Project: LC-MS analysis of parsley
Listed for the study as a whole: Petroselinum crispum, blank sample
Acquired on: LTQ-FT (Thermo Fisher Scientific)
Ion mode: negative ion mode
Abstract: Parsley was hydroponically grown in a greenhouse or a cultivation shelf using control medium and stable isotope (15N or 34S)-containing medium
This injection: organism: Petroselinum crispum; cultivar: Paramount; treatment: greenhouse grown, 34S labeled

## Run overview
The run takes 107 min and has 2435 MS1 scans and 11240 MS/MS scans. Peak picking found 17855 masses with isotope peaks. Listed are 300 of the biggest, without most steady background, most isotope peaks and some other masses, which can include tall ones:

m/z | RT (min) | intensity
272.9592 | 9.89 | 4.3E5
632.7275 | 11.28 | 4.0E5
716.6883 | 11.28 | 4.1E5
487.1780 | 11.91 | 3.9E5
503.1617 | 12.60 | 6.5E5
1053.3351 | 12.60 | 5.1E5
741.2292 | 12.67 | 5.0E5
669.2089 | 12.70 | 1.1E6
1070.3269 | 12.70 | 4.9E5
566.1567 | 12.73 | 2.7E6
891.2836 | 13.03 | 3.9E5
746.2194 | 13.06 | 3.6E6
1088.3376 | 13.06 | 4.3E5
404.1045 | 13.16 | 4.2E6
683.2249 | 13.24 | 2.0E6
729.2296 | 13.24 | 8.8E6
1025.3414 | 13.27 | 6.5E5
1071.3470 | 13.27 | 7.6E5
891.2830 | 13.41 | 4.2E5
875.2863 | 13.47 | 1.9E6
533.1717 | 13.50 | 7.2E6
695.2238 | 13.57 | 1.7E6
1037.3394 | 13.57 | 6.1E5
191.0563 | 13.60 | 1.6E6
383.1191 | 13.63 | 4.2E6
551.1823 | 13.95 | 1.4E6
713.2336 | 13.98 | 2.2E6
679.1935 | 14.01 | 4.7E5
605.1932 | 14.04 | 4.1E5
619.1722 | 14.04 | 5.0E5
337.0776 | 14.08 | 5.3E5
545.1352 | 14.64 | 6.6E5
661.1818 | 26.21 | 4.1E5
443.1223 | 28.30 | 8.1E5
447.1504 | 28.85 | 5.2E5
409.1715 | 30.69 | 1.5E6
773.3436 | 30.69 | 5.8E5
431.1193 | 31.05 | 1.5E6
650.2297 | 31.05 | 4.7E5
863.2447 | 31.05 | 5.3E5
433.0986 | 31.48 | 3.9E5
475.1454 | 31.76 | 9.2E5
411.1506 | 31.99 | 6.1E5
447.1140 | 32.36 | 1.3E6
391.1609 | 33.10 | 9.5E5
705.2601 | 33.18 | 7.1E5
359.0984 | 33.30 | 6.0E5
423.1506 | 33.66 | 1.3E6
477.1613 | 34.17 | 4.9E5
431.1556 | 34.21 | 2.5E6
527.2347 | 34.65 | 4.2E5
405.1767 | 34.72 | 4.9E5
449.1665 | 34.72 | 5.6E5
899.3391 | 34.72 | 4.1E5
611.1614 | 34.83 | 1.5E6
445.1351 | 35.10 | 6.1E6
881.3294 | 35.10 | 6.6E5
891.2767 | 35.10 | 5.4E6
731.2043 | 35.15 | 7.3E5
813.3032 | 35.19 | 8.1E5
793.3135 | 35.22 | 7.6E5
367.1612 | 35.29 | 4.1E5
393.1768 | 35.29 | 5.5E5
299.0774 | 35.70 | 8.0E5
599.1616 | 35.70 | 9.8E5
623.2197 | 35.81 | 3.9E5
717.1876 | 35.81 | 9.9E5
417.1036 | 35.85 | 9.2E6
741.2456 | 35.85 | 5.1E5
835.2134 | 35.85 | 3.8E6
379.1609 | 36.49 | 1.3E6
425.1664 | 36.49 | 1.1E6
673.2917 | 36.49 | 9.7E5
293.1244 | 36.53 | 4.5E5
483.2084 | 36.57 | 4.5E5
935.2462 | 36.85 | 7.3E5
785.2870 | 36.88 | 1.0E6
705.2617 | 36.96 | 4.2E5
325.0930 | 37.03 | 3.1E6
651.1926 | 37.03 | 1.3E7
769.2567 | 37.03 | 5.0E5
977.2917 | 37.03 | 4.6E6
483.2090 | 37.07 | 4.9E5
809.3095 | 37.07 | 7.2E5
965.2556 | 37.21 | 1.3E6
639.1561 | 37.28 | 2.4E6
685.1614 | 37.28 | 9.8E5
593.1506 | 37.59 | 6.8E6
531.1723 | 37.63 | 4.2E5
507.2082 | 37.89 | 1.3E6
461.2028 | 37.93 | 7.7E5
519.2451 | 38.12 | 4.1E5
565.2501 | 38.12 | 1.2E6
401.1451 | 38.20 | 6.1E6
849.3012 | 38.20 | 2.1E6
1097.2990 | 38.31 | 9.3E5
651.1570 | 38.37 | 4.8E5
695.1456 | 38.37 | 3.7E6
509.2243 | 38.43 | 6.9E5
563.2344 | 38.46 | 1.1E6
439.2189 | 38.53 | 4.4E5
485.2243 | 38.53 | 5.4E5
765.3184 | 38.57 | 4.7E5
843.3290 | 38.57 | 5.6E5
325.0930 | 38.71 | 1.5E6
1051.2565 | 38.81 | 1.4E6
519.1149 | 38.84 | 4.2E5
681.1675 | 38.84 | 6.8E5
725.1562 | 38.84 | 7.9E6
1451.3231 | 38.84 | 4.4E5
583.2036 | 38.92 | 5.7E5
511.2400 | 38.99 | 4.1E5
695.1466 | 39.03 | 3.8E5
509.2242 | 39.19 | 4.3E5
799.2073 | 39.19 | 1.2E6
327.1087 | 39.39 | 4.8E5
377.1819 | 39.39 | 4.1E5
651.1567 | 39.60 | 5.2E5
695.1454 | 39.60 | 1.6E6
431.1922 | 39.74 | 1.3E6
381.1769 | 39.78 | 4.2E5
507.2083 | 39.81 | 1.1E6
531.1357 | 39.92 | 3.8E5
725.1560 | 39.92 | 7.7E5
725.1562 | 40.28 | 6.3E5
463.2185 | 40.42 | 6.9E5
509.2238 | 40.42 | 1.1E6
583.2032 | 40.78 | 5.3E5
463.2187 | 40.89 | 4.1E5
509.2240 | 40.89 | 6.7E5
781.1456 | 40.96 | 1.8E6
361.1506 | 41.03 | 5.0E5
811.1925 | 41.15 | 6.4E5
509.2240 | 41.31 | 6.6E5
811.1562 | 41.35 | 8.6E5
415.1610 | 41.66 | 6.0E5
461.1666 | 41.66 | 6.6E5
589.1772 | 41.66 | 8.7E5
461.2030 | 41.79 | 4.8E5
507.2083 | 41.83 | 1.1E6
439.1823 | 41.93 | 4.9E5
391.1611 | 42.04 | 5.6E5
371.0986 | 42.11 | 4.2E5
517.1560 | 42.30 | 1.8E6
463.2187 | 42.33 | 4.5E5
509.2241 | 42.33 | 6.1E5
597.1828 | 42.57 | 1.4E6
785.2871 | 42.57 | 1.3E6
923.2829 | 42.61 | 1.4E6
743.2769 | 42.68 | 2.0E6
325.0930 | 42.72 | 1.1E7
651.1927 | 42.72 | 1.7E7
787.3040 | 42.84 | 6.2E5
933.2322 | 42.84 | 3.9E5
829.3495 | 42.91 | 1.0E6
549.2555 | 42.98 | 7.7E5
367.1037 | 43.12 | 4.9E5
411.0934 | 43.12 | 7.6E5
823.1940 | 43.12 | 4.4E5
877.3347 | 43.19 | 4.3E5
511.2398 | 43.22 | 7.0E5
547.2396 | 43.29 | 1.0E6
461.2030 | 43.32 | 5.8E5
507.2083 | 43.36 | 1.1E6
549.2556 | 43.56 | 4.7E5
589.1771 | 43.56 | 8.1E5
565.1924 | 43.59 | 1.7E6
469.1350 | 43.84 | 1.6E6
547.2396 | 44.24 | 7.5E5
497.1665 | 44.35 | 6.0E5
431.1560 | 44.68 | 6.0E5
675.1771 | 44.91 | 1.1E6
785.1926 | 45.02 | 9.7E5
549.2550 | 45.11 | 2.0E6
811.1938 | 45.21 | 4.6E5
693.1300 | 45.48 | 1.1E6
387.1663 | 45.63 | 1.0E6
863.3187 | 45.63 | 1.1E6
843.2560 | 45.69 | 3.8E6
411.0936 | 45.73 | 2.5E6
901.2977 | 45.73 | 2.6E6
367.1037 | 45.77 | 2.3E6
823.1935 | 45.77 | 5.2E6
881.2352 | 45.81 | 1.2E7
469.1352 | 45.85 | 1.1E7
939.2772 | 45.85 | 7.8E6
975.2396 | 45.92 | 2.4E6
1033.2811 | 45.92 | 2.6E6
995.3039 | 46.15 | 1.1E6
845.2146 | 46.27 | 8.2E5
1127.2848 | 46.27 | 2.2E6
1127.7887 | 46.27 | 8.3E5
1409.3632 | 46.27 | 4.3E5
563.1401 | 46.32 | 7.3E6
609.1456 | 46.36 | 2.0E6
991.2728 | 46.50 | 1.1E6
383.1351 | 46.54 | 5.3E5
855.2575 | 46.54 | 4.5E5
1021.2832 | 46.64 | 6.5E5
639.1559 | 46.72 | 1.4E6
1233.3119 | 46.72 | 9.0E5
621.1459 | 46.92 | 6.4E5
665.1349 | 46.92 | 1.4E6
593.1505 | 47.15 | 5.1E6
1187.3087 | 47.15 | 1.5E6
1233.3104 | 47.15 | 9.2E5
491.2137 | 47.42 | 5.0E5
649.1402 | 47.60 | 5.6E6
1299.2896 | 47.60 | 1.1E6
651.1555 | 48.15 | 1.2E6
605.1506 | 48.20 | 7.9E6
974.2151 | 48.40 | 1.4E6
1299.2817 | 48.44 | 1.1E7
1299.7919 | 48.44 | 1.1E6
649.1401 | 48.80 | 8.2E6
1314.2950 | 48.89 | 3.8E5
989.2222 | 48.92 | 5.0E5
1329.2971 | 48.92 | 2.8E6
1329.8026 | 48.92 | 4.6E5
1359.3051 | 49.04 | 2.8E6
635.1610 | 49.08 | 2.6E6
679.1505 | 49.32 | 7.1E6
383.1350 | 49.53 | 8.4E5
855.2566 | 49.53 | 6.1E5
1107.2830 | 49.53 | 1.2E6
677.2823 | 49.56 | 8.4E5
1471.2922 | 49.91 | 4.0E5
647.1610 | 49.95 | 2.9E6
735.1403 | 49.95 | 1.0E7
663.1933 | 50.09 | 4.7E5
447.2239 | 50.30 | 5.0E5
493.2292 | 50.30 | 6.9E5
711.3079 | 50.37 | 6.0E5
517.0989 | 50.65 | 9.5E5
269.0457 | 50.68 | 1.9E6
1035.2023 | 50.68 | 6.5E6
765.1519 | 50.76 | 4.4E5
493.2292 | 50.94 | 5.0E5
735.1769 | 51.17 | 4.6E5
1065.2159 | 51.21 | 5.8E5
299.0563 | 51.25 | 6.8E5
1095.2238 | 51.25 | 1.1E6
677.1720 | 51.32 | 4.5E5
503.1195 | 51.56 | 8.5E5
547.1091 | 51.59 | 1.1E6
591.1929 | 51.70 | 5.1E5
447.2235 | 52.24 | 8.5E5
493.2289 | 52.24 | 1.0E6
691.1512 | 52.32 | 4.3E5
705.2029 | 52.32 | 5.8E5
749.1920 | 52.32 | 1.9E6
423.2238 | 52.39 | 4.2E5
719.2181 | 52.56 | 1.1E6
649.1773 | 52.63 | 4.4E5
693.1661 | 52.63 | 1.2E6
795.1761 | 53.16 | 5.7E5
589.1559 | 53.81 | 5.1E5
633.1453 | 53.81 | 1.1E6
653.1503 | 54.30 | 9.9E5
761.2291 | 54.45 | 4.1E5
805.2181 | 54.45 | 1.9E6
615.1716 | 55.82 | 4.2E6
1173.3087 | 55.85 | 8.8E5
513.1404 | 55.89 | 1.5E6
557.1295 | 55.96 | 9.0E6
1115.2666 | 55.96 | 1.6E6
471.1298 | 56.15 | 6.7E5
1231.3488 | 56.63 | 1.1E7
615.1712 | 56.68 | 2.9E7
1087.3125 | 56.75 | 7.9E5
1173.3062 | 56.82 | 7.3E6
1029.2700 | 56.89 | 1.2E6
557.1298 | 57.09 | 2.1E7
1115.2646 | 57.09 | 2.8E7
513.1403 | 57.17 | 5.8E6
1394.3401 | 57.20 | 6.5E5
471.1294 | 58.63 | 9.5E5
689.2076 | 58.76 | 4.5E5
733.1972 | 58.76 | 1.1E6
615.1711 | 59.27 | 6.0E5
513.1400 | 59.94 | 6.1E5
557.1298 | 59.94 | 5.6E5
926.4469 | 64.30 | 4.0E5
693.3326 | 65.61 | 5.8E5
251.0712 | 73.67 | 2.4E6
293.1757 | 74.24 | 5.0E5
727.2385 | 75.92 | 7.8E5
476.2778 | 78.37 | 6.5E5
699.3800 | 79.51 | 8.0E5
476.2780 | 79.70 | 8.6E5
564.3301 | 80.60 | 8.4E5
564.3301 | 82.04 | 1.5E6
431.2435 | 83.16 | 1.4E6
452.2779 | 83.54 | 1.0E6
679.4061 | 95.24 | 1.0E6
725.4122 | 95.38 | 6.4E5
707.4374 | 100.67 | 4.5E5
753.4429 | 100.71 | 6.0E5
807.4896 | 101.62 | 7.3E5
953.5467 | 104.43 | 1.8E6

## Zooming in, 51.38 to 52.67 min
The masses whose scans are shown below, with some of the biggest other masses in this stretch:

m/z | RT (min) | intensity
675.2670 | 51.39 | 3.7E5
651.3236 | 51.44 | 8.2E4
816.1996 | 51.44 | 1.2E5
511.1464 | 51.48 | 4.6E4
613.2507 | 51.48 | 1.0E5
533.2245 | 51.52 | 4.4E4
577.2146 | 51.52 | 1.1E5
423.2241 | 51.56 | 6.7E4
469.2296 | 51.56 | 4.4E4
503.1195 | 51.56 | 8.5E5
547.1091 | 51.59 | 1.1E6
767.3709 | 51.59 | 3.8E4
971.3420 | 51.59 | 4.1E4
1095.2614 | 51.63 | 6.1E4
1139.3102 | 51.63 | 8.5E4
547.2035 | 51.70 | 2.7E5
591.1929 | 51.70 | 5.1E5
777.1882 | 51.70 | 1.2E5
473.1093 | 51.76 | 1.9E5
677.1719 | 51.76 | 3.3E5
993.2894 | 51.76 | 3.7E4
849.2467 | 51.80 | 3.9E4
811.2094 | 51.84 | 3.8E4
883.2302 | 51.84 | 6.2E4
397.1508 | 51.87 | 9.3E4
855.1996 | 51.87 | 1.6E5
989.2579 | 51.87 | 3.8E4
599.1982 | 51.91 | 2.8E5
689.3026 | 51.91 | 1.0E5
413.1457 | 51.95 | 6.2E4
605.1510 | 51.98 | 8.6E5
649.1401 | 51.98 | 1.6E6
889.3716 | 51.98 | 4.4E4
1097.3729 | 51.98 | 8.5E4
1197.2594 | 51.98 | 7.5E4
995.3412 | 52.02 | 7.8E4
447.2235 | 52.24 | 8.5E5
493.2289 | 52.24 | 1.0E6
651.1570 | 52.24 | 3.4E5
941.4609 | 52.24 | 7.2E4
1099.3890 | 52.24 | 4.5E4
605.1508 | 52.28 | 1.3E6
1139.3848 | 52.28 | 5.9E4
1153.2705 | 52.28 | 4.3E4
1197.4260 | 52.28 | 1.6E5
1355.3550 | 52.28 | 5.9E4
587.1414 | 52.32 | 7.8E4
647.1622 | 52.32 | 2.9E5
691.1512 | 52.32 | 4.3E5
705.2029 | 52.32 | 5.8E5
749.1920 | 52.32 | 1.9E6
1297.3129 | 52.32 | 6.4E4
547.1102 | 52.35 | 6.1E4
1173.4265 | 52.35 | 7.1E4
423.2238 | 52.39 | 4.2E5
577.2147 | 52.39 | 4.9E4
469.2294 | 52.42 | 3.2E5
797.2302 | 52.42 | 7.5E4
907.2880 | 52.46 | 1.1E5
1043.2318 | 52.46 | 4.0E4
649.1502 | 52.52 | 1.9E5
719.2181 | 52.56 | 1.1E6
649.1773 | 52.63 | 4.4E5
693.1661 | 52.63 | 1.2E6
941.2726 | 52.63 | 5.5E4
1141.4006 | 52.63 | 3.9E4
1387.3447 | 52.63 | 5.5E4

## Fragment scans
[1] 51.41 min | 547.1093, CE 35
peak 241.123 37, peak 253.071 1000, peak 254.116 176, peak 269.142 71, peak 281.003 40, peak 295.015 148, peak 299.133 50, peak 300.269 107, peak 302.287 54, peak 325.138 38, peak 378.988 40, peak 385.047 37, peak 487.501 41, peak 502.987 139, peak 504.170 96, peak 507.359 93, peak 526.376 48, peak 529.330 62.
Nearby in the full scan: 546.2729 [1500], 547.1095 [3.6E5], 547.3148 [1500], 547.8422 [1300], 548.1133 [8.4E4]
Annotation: Ion formula probably C25H23O14-. A better scan would help confirm this.
Peak assignments:
- 253.071 = C12H13O6-

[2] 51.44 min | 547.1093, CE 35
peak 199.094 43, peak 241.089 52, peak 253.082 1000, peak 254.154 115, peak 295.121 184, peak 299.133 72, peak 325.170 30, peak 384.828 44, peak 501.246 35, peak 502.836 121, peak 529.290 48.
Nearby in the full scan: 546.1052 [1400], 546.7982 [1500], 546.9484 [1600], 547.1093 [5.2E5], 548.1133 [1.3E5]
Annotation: Ion formula probably C25H23O14-. A better scan would help confirm this. Much of the strong signal is not assigned to this ion.

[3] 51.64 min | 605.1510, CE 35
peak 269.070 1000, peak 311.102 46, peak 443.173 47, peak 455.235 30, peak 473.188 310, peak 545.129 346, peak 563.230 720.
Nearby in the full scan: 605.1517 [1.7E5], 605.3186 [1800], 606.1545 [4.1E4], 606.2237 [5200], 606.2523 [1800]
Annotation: Composition C28H29O15-; not identified further. A better scan would help confirm this. Much of the strong signal is not assigned to this ion.

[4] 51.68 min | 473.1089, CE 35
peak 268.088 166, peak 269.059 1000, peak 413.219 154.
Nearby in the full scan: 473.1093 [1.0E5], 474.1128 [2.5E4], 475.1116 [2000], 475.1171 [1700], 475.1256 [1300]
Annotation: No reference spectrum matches. No confident formula.

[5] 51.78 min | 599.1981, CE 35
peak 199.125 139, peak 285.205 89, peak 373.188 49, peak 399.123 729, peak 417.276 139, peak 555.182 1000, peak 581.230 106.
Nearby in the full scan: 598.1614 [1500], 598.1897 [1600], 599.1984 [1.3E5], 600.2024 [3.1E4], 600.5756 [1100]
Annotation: Ion formula probably C27H35O15-. A better scan would help confirm this. Much of the strong signal is not assigned to this ion.

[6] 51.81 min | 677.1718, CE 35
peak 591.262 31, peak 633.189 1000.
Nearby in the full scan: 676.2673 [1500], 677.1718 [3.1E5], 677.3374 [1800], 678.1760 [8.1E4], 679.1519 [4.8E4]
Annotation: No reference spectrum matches. Tentative formulas, best first: C24H38O20P-, score 0.23.

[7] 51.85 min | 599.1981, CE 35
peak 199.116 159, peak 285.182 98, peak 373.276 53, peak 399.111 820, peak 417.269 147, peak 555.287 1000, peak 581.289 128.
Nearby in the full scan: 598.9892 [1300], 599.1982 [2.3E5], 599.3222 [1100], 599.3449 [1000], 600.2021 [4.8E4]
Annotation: Ion formula probably C27H35O15-. A better scan would help confirm this. Much of the strong signal is not assigned to this ion.

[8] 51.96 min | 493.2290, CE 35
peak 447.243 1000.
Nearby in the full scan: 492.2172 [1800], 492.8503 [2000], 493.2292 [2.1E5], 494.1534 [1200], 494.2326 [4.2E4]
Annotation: Ion formula probably C22H37O12-. A better scan would help confirm this. Much of the strong signal is not assigned to this ion.

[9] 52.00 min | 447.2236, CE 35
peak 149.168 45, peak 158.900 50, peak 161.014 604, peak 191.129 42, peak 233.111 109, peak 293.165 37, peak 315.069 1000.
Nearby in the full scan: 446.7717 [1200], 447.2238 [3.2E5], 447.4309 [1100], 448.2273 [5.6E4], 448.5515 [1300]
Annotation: Ion formula probably C21H35O10-. This ion alone may not settle the call. Much of the strong signal is not assigned to this ion.

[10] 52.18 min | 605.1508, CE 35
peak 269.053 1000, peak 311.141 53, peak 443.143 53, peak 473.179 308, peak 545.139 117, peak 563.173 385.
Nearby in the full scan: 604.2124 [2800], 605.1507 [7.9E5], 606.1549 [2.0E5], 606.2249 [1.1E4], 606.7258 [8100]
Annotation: Ion formula probably C28H29O15-. A better scan would help confirm this.

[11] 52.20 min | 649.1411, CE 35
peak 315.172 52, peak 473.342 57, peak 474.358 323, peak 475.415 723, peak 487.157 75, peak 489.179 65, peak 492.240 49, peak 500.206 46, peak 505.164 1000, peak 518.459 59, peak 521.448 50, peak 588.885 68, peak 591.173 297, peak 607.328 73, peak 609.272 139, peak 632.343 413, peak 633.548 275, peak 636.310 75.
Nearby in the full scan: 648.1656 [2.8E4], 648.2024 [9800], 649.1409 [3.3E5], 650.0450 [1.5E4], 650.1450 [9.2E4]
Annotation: Ion formula probably C29H29O17-. Much of the strong signal is not assigned to this ion.

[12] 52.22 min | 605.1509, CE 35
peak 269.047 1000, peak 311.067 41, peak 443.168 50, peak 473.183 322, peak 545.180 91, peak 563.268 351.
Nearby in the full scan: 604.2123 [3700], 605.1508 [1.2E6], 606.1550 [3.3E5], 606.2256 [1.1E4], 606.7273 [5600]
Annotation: Ion formula probably C28H29O15-.
Peak assignments:
- 269.047 = C15H9O5-
- 473.183 = C25H29O9-
Structure candidates for C28H30O15 [M-H]-, most likely first:
- CC(=O)OCC1OC(Oc2cc3c(c(O)c2C)C(=O)c2ccc(O)cc2C3=O)C(OC2OCC(O)C(O)C2O)C(O)C1O 10%
- 6''-Acetylapiin, CC(=O)OCC1OC(Oc2cc(O)c3c(=O)cc(-c4ccc(O)cc4)oc3c2)C(OC2OCC(O)(CO)C2O)C(O)C1O 4%
- CC(=O)OC1C(Oc2cc(O)c3c(=O)cc(-c4ccc(O)cc4)oc3c2)OC(COC2OCC(O)(CO)C2O)C(O)C1O 3%
- other 83%

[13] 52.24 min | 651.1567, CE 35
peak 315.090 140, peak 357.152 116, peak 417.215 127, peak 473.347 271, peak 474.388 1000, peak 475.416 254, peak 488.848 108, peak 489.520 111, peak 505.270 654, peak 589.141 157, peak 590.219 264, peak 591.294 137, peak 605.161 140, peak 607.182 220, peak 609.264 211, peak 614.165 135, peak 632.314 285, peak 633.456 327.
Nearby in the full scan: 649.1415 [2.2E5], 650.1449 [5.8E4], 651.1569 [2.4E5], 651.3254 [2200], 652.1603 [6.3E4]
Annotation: Ion formula probably C29H31O17-. Much of the strong signal is not assigned to this ion.

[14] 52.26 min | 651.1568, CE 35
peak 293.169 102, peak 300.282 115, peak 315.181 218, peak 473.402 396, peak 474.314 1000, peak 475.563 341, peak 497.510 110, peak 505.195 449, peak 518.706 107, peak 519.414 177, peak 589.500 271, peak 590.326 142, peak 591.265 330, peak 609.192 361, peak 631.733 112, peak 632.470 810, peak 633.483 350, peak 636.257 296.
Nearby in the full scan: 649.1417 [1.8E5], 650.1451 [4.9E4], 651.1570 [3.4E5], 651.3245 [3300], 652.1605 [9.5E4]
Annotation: Ion formula probably C29H31O17-. A better scan would help confirm this. Much of the strong signal is not assigned to this ion.

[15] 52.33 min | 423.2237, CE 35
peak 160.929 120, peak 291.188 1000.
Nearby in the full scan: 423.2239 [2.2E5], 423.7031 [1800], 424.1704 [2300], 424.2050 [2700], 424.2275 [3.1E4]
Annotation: Composition C19H35O10-; not identified further. A better scan would help confirm this. Much of the strong signal is not assigned to this ion.

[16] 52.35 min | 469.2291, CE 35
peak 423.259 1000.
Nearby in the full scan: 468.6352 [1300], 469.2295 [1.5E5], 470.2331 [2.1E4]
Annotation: Composition C20H37O12-; not identified further. This ion alone may not settle the call. Much of the strong signal is not assigned to this ion.

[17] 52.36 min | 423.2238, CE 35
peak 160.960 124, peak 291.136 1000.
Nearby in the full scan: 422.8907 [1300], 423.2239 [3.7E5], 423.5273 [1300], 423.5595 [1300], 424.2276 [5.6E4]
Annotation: Composition C19H35O10-; not identified further. A better scan would help confirm this. Much of the strong signal is not assigned to this ion.

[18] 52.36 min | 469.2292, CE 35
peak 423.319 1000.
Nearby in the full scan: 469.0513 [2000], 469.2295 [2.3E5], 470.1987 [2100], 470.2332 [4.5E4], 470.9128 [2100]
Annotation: Composition C20H37O12-; not identified further. This ion alone may not settle the call. Much of the strong signal is not assigned to this ion.

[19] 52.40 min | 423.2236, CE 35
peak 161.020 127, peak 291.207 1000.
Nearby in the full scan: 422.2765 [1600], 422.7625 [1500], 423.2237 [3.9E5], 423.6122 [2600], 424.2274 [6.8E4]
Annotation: Composition C19H35O10-; not identified further. A better scan would help confirm this. Much of the strong signal is not assigned to this ion.

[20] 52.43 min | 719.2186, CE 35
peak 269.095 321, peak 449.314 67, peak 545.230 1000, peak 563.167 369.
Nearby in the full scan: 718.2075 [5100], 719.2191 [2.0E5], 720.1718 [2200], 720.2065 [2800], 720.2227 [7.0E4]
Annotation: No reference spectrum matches. Tentative formulas, best first: C26H45N2O17P2-, score 0.14.

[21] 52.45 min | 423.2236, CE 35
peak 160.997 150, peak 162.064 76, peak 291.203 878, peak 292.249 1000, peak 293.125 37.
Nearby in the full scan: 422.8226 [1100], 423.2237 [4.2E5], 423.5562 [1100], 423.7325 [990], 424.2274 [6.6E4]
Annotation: Composition C19H35O10-; not identified further. A better scan would help confirm this. Much of the strong signal is not assigned to this ion.

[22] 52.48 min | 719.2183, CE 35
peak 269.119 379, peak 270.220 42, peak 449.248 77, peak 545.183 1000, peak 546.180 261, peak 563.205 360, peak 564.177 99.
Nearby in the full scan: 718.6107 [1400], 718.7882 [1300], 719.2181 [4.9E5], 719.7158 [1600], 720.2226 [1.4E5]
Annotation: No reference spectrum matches. Tentative formulas, best first: C38H41O10P2-, score 0.19.

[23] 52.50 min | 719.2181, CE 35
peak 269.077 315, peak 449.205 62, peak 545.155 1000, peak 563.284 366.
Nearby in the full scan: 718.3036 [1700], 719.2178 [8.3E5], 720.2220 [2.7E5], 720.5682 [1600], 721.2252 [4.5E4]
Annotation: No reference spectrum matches. Tentative formulas, best first: C26H45N2O17P2-, score 0.09.

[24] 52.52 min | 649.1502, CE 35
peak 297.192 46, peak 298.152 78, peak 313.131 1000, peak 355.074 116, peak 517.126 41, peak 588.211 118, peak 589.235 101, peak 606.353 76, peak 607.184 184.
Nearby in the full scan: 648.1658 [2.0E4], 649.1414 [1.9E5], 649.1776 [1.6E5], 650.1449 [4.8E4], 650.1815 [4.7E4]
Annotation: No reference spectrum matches. Tentative formulas, best first: C28H29N2O16-, score 0.10.

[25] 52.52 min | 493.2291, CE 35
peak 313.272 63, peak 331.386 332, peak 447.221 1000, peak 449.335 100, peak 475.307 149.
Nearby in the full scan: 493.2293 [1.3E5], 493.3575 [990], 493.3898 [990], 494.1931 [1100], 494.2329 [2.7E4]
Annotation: Ion formula probably C22H37O12-. A better scan would help confirm this.

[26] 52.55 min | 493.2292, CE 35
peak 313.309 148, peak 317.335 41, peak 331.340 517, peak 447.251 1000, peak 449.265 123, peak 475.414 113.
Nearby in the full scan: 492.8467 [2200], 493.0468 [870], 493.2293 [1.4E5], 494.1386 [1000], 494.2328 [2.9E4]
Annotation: Ion formula probably C22H37O12-. A better scan would help confirm this. Much of the strong signal is not assigned to this ion.

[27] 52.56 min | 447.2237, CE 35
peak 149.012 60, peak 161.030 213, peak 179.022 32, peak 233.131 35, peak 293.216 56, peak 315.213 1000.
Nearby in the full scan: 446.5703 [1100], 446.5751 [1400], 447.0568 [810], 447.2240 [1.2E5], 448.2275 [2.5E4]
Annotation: Ion formula probably C21H35O10-. This ion alone may not settle the call. Much of the strong signal is not assigned to this ion.

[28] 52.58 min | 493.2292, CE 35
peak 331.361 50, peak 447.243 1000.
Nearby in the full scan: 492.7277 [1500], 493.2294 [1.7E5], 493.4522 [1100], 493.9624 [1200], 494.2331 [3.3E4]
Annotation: Ion formula probably C22H37O12-. A better scan would help confirm this. Much of the strong signal is not assigned to this ion.

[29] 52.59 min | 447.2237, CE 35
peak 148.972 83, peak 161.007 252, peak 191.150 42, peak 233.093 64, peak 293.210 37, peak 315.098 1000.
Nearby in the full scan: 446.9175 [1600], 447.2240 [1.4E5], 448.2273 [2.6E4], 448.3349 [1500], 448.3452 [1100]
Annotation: Ion formula probably C21H35O10-. This ion alone may not settle the call. Much of the strong signal is not assigned to this ion.

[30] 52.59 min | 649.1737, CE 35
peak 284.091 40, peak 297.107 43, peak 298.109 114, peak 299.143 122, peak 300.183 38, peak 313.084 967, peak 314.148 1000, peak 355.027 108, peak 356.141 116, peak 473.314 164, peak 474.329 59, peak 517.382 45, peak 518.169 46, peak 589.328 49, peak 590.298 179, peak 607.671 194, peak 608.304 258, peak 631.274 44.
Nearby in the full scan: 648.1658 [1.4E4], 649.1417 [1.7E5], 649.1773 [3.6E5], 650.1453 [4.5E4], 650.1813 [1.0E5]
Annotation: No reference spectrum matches. Tentative formulas, best first: C25H33N2O18-, score 0.09.

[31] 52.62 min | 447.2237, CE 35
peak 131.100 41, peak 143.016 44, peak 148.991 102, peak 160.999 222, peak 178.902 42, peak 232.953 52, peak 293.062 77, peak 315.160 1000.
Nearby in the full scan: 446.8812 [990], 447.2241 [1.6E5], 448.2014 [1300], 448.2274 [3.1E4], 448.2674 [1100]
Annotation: Ion formula probably C21H35O10-. This ion alone may not settle the call.
Peak assignments:
- 315.160 = C19H23O4-

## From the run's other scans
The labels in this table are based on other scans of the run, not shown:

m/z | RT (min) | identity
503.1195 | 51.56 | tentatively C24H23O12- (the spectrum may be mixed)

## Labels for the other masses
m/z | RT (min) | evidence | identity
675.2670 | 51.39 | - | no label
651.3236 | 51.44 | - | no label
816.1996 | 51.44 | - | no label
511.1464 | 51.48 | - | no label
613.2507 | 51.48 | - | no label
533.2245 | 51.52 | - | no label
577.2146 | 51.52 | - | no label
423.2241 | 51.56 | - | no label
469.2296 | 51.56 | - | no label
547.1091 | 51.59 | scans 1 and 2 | tentatively C25H23O14-
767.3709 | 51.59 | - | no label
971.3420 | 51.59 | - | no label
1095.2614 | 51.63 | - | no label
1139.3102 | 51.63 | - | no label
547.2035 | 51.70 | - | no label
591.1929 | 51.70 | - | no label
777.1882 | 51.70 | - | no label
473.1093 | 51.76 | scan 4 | no label
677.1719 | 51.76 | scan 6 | no label
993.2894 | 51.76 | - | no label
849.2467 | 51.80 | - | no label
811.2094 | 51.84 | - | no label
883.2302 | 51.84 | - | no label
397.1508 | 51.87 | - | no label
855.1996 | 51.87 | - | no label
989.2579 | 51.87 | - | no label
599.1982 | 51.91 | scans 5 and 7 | tentatively C27H35O15- (the spectrum may be mixed)
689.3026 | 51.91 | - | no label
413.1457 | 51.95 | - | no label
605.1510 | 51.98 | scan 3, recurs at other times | probably C28H29O15- (the spectrum may be mixed) (perhaps background, or a peak's tail)
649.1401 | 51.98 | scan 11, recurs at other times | tentatively C29H29O17- (the spectrum may be mixed) (perhaps background, or a peak's tail)
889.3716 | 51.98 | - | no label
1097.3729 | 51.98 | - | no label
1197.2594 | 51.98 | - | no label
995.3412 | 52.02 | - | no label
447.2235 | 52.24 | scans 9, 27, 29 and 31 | tentatively C21H35O10- (the spectrum may be mixed)
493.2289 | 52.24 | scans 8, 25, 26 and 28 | tentatively C22H37O12- (the spectrum may be mixed)
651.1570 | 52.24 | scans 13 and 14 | tentatively C29H31O17- (the spectrum may be mixed)
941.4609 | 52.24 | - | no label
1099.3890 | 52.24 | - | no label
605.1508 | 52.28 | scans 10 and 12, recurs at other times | tentatively C28H29O15- (perhaps background, or a peak's tail)
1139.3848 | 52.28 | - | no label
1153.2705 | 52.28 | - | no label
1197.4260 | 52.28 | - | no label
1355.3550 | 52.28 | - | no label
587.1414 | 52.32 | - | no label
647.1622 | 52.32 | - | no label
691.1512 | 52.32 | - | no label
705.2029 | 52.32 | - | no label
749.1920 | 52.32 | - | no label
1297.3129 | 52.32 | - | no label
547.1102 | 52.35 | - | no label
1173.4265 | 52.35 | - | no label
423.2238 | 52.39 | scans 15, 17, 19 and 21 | probably C19H35O10- (the spectrum may be mixed)
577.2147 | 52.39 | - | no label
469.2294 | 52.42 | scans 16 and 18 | probably C20H37O12- (the spectrum may be mixed)
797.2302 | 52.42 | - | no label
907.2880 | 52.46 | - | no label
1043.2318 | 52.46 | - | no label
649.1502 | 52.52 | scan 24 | no label
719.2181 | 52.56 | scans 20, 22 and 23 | no label
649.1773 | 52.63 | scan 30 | no label
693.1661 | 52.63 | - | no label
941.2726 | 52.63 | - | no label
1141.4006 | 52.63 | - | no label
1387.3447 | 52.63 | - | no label